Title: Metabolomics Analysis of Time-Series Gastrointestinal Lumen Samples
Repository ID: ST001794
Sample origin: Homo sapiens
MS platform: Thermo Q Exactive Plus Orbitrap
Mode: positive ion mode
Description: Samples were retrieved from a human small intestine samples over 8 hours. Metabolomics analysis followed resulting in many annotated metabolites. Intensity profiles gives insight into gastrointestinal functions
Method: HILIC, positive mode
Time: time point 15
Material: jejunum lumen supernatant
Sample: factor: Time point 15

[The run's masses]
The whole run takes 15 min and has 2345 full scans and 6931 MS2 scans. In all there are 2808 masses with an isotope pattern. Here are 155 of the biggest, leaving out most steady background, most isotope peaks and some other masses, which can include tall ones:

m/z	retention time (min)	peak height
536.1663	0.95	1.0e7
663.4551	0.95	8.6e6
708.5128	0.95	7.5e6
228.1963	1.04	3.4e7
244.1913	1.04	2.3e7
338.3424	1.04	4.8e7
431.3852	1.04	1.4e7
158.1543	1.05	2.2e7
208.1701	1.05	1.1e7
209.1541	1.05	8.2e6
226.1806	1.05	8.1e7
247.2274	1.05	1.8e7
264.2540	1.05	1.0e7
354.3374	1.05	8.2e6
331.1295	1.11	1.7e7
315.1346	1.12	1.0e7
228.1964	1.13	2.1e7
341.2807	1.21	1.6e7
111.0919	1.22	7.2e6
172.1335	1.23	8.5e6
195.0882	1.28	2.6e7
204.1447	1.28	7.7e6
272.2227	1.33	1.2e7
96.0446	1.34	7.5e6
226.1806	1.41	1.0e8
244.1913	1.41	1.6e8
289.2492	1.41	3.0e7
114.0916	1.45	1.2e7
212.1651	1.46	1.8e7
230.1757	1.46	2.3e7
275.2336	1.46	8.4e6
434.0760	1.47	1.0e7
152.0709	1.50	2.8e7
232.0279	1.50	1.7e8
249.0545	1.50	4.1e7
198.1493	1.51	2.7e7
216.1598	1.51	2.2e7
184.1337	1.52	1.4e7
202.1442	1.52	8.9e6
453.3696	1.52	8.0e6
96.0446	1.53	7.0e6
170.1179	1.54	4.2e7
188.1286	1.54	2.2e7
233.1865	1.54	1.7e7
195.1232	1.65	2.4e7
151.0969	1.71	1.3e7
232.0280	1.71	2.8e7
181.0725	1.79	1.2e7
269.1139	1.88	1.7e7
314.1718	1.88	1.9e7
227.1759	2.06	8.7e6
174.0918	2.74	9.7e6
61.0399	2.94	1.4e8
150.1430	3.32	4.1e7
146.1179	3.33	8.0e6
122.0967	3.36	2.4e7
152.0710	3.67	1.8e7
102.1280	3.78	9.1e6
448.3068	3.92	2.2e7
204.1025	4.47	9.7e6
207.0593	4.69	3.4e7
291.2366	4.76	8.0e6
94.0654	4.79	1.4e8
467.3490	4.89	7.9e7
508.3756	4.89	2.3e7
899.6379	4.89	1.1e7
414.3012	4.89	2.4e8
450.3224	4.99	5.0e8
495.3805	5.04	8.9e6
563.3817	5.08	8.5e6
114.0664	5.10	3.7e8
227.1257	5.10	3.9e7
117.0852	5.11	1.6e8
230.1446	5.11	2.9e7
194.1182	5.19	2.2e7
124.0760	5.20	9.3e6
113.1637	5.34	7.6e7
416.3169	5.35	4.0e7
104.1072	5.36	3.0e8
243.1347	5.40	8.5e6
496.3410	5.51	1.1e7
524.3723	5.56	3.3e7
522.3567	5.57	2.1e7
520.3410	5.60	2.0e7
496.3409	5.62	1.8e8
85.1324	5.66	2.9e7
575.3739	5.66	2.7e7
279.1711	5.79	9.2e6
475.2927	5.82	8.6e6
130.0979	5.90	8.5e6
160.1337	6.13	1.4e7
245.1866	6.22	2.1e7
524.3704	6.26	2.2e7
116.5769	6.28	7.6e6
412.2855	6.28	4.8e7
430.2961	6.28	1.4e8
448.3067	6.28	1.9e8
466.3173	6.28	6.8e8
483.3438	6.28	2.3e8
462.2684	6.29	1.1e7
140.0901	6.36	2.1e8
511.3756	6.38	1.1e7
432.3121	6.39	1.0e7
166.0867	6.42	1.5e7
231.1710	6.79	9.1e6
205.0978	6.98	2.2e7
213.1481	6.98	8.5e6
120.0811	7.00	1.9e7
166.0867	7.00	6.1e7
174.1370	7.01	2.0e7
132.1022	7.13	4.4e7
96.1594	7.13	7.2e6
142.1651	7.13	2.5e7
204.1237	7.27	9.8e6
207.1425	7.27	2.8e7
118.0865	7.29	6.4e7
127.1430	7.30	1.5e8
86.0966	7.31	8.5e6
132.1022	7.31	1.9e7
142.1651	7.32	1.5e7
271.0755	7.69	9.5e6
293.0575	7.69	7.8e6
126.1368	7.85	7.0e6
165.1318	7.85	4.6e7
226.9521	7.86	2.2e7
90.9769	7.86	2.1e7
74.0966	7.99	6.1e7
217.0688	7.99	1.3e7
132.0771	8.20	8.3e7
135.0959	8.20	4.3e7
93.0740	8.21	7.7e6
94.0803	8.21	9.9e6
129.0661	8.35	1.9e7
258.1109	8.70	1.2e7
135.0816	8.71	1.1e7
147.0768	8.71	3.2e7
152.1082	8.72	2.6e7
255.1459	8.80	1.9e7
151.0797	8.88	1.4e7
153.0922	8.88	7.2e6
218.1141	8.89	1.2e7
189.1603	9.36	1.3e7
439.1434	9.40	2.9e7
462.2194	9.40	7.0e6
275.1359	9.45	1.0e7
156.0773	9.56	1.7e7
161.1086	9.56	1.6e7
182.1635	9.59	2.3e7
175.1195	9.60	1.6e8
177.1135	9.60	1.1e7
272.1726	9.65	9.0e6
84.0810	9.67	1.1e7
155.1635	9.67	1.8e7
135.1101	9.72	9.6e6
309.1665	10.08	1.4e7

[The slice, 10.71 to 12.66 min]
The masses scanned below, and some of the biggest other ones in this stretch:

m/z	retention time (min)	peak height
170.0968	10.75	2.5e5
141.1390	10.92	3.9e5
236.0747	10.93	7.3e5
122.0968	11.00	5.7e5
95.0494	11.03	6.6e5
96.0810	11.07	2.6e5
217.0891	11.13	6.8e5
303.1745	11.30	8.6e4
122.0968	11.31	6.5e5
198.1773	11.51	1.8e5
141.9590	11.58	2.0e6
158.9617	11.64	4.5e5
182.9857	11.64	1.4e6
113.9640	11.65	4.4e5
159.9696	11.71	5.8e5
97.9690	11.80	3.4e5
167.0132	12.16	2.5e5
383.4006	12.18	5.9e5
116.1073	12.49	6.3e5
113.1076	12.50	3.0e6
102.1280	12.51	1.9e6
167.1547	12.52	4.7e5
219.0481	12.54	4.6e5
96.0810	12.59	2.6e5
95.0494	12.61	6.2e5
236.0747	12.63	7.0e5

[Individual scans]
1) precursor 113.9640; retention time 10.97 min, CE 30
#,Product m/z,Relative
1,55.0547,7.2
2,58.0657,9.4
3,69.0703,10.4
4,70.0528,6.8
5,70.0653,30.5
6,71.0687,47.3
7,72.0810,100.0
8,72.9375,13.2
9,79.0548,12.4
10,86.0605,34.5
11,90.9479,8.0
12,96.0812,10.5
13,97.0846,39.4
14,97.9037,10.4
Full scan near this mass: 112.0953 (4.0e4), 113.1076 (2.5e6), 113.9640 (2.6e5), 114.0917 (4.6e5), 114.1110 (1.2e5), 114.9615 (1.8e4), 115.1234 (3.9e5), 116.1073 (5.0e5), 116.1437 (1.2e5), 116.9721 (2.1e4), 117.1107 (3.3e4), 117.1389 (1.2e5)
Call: No confident match or formula. The spectrum may be mixed.

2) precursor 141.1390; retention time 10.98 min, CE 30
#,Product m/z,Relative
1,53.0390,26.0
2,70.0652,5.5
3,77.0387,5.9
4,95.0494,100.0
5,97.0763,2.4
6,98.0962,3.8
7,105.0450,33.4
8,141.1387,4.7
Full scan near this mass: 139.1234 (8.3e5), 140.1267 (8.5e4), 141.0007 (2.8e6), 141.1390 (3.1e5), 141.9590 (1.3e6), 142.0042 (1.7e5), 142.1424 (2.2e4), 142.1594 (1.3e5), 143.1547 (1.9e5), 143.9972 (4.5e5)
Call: Likely formula C8H16N2 ([M+H]+, ion C8H17N2+). Some main peaks are unassigned, so the spectrum may be mixed. The spectrum may be mixed.

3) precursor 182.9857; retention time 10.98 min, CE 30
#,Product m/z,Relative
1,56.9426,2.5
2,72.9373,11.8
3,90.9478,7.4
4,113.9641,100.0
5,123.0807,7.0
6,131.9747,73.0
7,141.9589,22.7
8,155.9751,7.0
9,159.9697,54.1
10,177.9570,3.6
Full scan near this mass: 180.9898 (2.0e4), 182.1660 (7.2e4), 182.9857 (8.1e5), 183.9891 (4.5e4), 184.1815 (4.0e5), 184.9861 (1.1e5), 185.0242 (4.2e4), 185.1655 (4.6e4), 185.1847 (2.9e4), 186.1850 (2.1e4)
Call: Likely inorganic or metal-containing ion. Confidence 0.80.

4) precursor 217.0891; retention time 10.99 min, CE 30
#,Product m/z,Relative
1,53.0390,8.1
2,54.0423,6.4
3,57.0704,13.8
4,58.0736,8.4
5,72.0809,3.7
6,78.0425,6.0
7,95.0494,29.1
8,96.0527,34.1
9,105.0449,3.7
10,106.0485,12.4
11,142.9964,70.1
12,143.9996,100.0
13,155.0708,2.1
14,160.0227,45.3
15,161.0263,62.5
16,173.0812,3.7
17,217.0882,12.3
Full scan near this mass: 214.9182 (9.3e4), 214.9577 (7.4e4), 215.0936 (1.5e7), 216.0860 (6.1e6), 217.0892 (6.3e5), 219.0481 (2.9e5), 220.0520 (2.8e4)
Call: Likely magnesium adduct ion: MgC4H16N3O4Na+. Confidence 0.55.

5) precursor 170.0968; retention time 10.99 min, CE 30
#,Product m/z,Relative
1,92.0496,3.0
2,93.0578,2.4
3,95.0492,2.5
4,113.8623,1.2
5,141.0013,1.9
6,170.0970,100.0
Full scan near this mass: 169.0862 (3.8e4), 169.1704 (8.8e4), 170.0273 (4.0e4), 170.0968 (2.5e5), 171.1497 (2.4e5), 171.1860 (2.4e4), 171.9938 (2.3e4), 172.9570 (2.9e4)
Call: Composition C12H12N+; not identified further.

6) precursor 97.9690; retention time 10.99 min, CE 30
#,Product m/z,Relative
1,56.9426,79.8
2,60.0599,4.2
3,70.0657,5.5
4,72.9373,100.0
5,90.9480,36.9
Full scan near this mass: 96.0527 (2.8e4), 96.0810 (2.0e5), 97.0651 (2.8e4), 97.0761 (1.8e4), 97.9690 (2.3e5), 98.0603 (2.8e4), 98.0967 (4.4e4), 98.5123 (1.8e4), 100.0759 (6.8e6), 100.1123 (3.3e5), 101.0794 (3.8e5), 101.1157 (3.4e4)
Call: Likely inorganic or metal-containing ion. Confidence 0.80.

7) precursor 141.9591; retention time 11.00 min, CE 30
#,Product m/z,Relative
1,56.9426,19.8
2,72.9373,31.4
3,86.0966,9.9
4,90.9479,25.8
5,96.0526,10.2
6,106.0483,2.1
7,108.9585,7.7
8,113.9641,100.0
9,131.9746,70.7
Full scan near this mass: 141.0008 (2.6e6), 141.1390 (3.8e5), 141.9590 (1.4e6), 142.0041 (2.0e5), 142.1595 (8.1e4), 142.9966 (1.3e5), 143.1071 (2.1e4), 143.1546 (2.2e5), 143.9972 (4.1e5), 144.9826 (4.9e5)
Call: Likely inorganic or metal-containing ion. Confidence 0.80.

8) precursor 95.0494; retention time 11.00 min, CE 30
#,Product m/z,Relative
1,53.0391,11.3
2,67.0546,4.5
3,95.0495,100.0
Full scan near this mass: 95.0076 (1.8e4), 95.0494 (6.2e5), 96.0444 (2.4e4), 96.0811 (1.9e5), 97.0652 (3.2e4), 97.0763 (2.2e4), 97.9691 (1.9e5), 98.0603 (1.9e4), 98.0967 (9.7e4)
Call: Likely formula C6H6O ([M+H]+, ion C6H7O+). Confidence 0.86.
Fragment ions:
m/z 53.0391 C4H5+ (loss of C2H2O)
m/z 67.0546 C5H7+ (loss of CO)
m/z 95.0495 C6H7O+ precursor
Ranked candidates for C6H6O [M+H]+:
Phenol, Oc1ccccc1 41%
bicyclo[2.2.0]hex-5-en-2-one, O=C1CC2C=CC12 4%
not listed 55%

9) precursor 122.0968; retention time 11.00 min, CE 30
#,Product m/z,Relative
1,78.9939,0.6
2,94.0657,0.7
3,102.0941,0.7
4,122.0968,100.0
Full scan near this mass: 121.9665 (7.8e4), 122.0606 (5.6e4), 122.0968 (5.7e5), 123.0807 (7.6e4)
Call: Likely formula C8H11N ([M+H]+, ion C8H12N+).

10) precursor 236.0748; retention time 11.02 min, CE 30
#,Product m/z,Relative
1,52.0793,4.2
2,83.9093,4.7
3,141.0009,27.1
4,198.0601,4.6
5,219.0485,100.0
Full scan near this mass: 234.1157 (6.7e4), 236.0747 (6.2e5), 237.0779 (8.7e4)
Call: Ion formula probably C12H14NO2S+. Confidence 0.52.
Fragment ions:
m/z 141.0009 C6H5O2S+ (loss of C6H9N)
m/z 219.0485 C12H11O2S+ (loss of NH3)

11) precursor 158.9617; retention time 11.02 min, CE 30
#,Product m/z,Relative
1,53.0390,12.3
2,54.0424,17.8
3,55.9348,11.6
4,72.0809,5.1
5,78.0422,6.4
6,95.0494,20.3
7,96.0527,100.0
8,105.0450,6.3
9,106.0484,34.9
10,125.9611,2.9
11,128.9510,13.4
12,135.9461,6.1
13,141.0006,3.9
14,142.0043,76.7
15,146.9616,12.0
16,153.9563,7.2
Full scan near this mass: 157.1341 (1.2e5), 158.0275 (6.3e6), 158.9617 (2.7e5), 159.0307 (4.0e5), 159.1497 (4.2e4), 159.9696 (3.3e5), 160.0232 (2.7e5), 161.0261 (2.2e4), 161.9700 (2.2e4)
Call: Not annotated. The spectrum may be mixed.

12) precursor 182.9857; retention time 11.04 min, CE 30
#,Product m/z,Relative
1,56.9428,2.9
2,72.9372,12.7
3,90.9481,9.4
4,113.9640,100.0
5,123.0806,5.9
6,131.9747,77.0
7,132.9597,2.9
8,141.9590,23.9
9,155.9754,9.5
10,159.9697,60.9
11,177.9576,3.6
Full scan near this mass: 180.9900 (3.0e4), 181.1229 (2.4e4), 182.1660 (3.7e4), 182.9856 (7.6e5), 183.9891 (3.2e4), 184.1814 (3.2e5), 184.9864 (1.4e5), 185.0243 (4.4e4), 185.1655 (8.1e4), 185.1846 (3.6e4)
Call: Likely inorganic or metal-containing ion. Confidence 0.80.

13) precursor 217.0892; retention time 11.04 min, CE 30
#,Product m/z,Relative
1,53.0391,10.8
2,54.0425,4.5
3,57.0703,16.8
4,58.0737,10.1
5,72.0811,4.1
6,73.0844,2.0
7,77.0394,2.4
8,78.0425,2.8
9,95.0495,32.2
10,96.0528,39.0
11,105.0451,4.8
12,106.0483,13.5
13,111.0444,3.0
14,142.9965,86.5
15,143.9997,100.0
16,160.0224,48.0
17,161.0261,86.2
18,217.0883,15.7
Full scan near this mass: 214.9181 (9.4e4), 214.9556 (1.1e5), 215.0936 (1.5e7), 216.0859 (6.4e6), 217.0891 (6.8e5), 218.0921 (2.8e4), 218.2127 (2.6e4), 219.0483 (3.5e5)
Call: Likely magnesium adduct ion: MgC4H16N3O4Na+. Confidence 0.55.

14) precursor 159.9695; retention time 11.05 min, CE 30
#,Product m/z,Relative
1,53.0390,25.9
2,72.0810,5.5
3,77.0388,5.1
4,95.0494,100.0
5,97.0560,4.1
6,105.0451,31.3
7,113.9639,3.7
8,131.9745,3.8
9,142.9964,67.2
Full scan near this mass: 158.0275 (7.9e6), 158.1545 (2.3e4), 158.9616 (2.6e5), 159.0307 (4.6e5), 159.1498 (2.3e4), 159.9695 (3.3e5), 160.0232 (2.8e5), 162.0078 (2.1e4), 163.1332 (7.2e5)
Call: Unknown.

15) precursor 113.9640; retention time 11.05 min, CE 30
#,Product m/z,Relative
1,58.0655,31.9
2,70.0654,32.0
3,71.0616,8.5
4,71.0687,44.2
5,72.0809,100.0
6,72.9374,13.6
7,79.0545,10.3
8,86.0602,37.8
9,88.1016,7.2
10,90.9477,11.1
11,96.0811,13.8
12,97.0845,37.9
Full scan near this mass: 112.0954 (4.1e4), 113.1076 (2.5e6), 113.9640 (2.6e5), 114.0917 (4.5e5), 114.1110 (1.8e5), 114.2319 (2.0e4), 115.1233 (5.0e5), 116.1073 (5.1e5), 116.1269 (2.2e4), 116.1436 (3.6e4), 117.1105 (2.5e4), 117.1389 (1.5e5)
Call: No confident match or formula. The spectrum may be mixed.

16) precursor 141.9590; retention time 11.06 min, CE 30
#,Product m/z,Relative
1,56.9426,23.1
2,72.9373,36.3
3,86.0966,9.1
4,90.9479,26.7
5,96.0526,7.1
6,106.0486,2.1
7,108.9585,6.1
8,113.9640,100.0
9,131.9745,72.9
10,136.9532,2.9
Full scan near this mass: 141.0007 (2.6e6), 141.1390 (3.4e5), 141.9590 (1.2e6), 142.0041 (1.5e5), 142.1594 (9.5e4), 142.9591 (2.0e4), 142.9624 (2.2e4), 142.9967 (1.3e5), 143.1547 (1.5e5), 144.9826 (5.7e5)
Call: Likely inorganic or metal-containing ion. Confidence 0.80.

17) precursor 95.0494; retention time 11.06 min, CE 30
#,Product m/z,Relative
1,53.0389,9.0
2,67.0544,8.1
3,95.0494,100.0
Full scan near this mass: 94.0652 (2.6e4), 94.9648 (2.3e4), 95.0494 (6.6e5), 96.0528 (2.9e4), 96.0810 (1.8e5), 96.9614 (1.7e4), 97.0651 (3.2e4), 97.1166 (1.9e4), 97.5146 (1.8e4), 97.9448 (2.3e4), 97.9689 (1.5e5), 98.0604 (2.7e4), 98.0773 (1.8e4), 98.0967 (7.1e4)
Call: Likely formula C6H6O ([M+H]+, ion C6H7O+). Confidence 0.86.
Fragment ions:
m/z 53.0389 C4H5+ (loss of C2H2O)
m/z 67.0544 C5H7+ (loss of CO)
m/z 95.0494 C6H7O+ precursor
Ranked candidates for C6H6O [M+H]+:
Phenol, Oc1ccccc1 41%
bicyclo[2.2.0]hex-5-en-2-one, O=C1CC2C=CC12 4%
not listed 55%

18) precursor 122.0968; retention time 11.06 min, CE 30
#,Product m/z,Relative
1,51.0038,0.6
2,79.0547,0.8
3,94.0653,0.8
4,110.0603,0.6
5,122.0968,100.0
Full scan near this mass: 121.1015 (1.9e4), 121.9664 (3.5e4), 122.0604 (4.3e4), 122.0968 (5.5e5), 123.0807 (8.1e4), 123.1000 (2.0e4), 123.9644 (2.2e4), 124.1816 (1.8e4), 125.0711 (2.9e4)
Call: Likely formula C8H11N ([M+H]+, ion C8H12N+). Confidence 0.77.
Fragment ions:
m/z 79.0547 C6H7+ (loss of C2H5N)
m/z 94.0653 C6H8N+ (loss of C2H4)
m/z 122.0968 C8H12N+ precursor
Ranked candidates for C8H11N [M+H]+:
N-ethylaniline, CCNc1ccccc1 26%
2-Ethylaniline, CCc1ccccc1N 7%
2,5,6,7-tetrahydro-1H-cyclopenta[c]pyridine, C1=CC2=C(CCC2)CN1 5%
not listed 62%

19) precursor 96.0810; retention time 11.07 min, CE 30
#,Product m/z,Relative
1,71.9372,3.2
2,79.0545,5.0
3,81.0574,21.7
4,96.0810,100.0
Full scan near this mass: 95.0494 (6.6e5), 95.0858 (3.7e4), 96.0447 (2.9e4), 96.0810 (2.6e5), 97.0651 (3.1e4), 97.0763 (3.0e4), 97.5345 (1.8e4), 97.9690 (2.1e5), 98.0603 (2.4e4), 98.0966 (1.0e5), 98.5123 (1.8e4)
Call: Likely formula C6H9N ([M+H]+, ion C6H10N+). Confidence 0.77.
Fragment ions:
m/z 79.0545 C6H7+ (loss of NH3)
m/z 96.0810 C6H10N+ precursor
Ranked candidates for C6H9N [M+H]+:
2,5-Dimethyl-1H-pyrrole, Cc1ccc(C)[nH]1 37%
not listed 63%

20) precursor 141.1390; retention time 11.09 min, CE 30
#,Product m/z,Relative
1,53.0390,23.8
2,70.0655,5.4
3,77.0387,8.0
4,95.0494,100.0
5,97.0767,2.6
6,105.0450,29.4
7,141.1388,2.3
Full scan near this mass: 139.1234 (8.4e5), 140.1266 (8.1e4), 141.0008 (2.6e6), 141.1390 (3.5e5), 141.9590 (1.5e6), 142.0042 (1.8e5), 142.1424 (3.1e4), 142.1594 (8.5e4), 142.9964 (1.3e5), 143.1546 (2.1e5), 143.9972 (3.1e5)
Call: Likely formula C8H16N2 ([M+H]+, ion C8H17N2+). Some main peaks are unassigned, so the spectrum may be mixed. The spectrum may be mixed.

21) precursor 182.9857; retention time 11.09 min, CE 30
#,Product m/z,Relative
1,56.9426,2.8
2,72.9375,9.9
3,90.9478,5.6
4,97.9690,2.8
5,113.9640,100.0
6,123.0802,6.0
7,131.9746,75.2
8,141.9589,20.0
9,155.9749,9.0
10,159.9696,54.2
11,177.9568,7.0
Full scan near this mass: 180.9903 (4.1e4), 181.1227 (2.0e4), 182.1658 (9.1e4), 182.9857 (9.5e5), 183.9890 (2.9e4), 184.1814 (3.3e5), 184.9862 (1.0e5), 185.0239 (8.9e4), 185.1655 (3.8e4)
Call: Likely inorganic or metal-containing ion. Confidence 0.80.

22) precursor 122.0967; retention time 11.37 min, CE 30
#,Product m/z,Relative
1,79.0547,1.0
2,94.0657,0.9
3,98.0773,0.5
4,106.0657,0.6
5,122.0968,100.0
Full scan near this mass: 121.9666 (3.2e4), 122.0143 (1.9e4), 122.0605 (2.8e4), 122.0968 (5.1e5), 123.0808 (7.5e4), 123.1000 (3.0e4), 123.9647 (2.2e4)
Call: Likely formula C8H11N ([M+H]+, ion C8H12N+). Confidence 0.89.
Fragment ions:
m/z 79.0547 C6H7+ (loss of C2H5N)
m/z 94.0657 C6H8N+ (loss of C2H4)
m/z 106.0657 C7H8N+ (loss of CH4)
m/z 122.0968 C8H12N+ precursor
Ranked candidates for C8H11N [M+H]+:
5-Ethyl-2-methylpyridine, CCc1ccc(C)nc1 33%
2-Ethylaniline, CCc1ccccc1N 13%
4-ethylaniline, CCc1ccc(N)cc1 6%
not listed 48%

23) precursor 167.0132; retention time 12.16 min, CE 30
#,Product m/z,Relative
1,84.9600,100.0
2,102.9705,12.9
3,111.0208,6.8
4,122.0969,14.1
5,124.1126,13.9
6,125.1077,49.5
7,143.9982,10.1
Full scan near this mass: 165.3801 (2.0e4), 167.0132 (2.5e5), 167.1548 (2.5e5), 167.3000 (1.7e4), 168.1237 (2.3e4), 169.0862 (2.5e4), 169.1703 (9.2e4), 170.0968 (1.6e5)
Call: Likely inorganic or metal-containing ion. Confidence 0.80. The spectrum may be mixed.

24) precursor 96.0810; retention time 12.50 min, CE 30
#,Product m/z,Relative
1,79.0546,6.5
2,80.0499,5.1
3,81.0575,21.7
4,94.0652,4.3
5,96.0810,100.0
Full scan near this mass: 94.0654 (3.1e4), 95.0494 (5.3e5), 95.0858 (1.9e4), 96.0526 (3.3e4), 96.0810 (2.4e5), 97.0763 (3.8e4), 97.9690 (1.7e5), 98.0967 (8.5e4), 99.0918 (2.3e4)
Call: Likely formula C6H9N ([M+H]+, ion C6H10N+). Confidence 0.94.
Fragment ions:
m/z 79.0546 C6H7+ (loss of NH3)
m/z 80.0499 C5H6N+ (loss of CH4)
m/z 96.0810 C6H10N+ precursor
Ranked candidates for C6H9N [M+H]+:
2,5-Dimethyl-1H-pyrrole, Cc1ccc(C)[nH]1 47%
2,4-dimethyl-1H-pyrrole, Cc1c[nH]c(C)c1 6%
2,3-dimethyl-1H-pyrrole, Cc1cc[nH]c1C 5%
3,4-dimethyl-1H-pyrrole, Cc1c[nH]cc1C 3%
not listed 39%

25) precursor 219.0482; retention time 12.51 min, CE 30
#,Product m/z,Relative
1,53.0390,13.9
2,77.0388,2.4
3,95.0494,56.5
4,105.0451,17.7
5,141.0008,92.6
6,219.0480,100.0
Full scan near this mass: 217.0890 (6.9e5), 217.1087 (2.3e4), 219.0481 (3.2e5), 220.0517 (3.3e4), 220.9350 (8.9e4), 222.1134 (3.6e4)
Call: Composition C12H11O2S+; not identified further. Confidence 1.00. Likely class: Benzene and substituted derivatives.
Fragment ions:
m/z 53.0390 C4H5+
m/z 95.0494 C6H7O+
m/z 141.0008 C6H5O2S+ (loss of C6H6)
m/z 219.0480 C12H11O2S+ precursor

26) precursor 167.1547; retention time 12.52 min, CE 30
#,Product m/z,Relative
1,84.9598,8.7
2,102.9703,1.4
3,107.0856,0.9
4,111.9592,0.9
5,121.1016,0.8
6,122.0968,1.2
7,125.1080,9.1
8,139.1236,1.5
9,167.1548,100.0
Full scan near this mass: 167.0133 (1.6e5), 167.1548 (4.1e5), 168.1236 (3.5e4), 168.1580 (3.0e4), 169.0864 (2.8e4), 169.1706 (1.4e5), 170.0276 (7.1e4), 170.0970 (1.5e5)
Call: Composition C10H19N2+; not identified further. Confidence 0.99.
Fragment ions:
m/z 107.0856 C8H11+ (loss of C2H8N2)
m/z 121.1016 C9H13+ (loss of CH6N2)
m/z 122.0968 C8H12N+ (loss of C2H7N)
m/z 125.1080 C7H13N2+ (loss of C3H6)
m/z 139.1236 C8H15N2+ (loss of C2H4)
m/z 167.1548 C10H19N2+ precursor

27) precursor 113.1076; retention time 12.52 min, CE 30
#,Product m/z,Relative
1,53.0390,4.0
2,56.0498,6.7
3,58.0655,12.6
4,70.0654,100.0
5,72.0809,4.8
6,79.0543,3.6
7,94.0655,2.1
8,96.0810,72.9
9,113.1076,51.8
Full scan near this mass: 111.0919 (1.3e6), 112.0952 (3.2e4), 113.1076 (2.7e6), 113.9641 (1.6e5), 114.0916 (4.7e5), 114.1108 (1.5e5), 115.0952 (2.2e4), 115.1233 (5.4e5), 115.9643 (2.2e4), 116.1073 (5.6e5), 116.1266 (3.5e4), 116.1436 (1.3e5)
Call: Composition C6H13N2+; not identified further. Confidence 1.00.
Fragment ions:
m/z 53.0390 C4H5+ (loss of C2H8N2)
m/z 56.0498 C3H6N+ (loss of C3H7N)
m/z 58.0655 C3H8N+ (loss of C3H5N)
m/z 70.0654 C4H8N+ (loss of C2H5N)
m/z 72.0809 C4H10N+ (loss of C2H3N)
m/z 96.0810 C6H10N+ (loss of NH3)
m/z 113.1076 C6H13N2+ precursor

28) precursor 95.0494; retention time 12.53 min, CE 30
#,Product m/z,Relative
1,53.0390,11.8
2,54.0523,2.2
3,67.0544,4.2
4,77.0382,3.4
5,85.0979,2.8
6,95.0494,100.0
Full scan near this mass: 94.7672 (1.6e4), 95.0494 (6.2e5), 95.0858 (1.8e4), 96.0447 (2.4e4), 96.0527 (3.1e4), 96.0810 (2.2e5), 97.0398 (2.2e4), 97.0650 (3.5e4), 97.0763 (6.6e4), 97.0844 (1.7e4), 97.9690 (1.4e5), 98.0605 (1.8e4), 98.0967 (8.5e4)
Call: Composition C6H7O+; not identified further. Confidence 0.99.
Fragment ions:
m/z 53.0390 C4H5+ (loss of C2H2O)
m/z 67.0544 C5H7+ (loss of CO)
m/z 77.0382 C6H5+ (loss of H2O)
m/z 95.0494 C6H7O+ precursor
Ranked candidates for C6H6O [M+H]+:
hex-5-en-3-yn-2-one, C=CC#CC(C)=O 13%
2-methylpent-2-en-4-ynal, C#CC=C(C)C=O 7%
2-(cyclopropen-1-yl)prop-2-enal, C=C(C=O)C1=CC1 5%
not listed 75%

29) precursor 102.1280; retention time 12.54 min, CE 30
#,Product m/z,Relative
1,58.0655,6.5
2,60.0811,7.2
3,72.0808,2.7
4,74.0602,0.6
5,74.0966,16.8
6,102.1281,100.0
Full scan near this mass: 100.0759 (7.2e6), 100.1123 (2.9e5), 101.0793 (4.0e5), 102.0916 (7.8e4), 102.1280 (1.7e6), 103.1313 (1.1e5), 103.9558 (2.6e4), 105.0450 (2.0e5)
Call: Composition C6H16N+; not identified further. Confidence 1.00. Likely class: Organonitrogen compounds.
Fragment ions:
m/z 58.0655 C3H8N+ (loss of C3H8)
m/z 60.0811 C3H10N+ (loss of C3H6)
m/z 72.0808 C4H10N+ (loss of C2H6)
m/z 74.0966 C4H12N+ (loss of C2H4)
m/z 102.1281 C6H16N+ precursor

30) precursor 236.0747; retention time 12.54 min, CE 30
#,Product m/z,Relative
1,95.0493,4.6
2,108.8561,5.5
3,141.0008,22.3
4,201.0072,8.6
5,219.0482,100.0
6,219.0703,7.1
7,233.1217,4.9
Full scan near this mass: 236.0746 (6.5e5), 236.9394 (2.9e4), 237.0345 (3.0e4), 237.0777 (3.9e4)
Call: Diphenylsulfone, O=S(=O)(c1ccccc1)c1ccccc1; C12H10O2S, [M+NH4]+. No standard was run. Confidence 0.94. Likely class: Benzene and substituted derivatives.
Fragment ions:
m/z 95.0493 C6H7O+
m/z 141.0008 C6H5O2S+ (*S(=O)(=O)c1ccccc1)
m/z 219.0482 C12H11O2S+ (loss of NH3)
Ranked candidates for C12H10O2S [M+NH4]+:
Diphenylsulfone, O=S(=O)(c1ccccc1)c1ccccc1 94%
not listed 6%

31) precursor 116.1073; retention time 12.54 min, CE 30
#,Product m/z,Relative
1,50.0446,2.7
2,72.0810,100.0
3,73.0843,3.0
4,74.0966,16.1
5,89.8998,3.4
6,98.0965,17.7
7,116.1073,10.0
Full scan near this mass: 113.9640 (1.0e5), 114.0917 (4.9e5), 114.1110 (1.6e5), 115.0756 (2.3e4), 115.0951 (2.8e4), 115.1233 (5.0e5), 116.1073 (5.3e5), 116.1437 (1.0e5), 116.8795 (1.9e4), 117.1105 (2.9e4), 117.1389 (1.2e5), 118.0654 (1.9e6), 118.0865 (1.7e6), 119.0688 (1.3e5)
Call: Composition C6H14NO+; not identified further. Confidence 1.00.
Fragment ions:
m/z 72.0810 C4H10N+ (loss of C2H4O)
m/z 74.0966 C4H12N+ (loss of C2H2O)
m/z 98.0965 C6H12N+ (loss of H2O)
m/z 116.1073 C6H14NO+ precursor

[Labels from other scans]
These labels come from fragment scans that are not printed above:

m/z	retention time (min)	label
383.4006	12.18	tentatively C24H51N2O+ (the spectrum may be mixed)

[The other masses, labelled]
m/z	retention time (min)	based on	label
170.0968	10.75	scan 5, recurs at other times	probably C12H12N+ (perhaps background, or a peak's tail)
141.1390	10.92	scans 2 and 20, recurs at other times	probably C8H16N2 [M+H]+ (the spectrum may be mixed) (perhaps background, or a peak's tail)
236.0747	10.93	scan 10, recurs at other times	tentatively C12H14NO2S+ (perhaps background, or a peak's tail)
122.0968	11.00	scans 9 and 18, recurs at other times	probably C8H11N [M+H]+ (perhaps background, or a peak's tail)
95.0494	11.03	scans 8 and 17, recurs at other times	probably C6H6O [M+H]+ (perhaps background, or a peak's tail)
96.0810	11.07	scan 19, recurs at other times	probably C6H9N [M+H]+ (perhaps background, or a peak's tail)
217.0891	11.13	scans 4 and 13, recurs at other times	probably a magnesium adduct ion (perhaps background, or a peak's tail)
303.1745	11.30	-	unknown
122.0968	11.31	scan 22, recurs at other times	probably C8H11N [M+H]+ (perhaps background, or a peak's tail)
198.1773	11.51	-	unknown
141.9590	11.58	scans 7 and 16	probably an inorganic or metal-containing ion
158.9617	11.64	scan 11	unknown
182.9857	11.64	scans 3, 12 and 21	probably an inorganic or metal-containing ion
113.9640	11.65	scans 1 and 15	unknown
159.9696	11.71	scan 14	unknown
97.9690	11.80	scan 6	probably an inorganic or metal-containing ion
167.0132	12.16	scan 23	probably an inorganic or metal-containing ion
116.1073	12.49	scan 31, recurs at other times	C6H14NO+ (perhaps background, or a peak's tail)
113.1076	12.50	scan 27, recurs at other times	C6H13N2+ (perhaps background, or a peak's tail)
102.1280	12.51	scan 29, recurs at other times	C6H16N+ (perhaps background, or a peak's tail)
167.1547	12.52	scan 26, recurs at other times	C10H19N2+ (perhaps background, or a peak's tail)
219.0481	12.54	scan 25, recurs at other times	C12H11O2S+ (perhaps background, or a peak's tail)
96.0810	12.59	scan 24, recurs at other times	probably C6H9N [M+H]+ (perhaps background, or a peak's tail)
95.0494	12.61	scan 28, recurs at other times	C6H7O+ (perhaps background, or a peak's tail)
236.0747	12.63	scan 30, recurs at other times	Diphenylsulfone, C12H10O2S [M+NH4]+, usually a lab contaminant (perhaps background, or a peak's tail)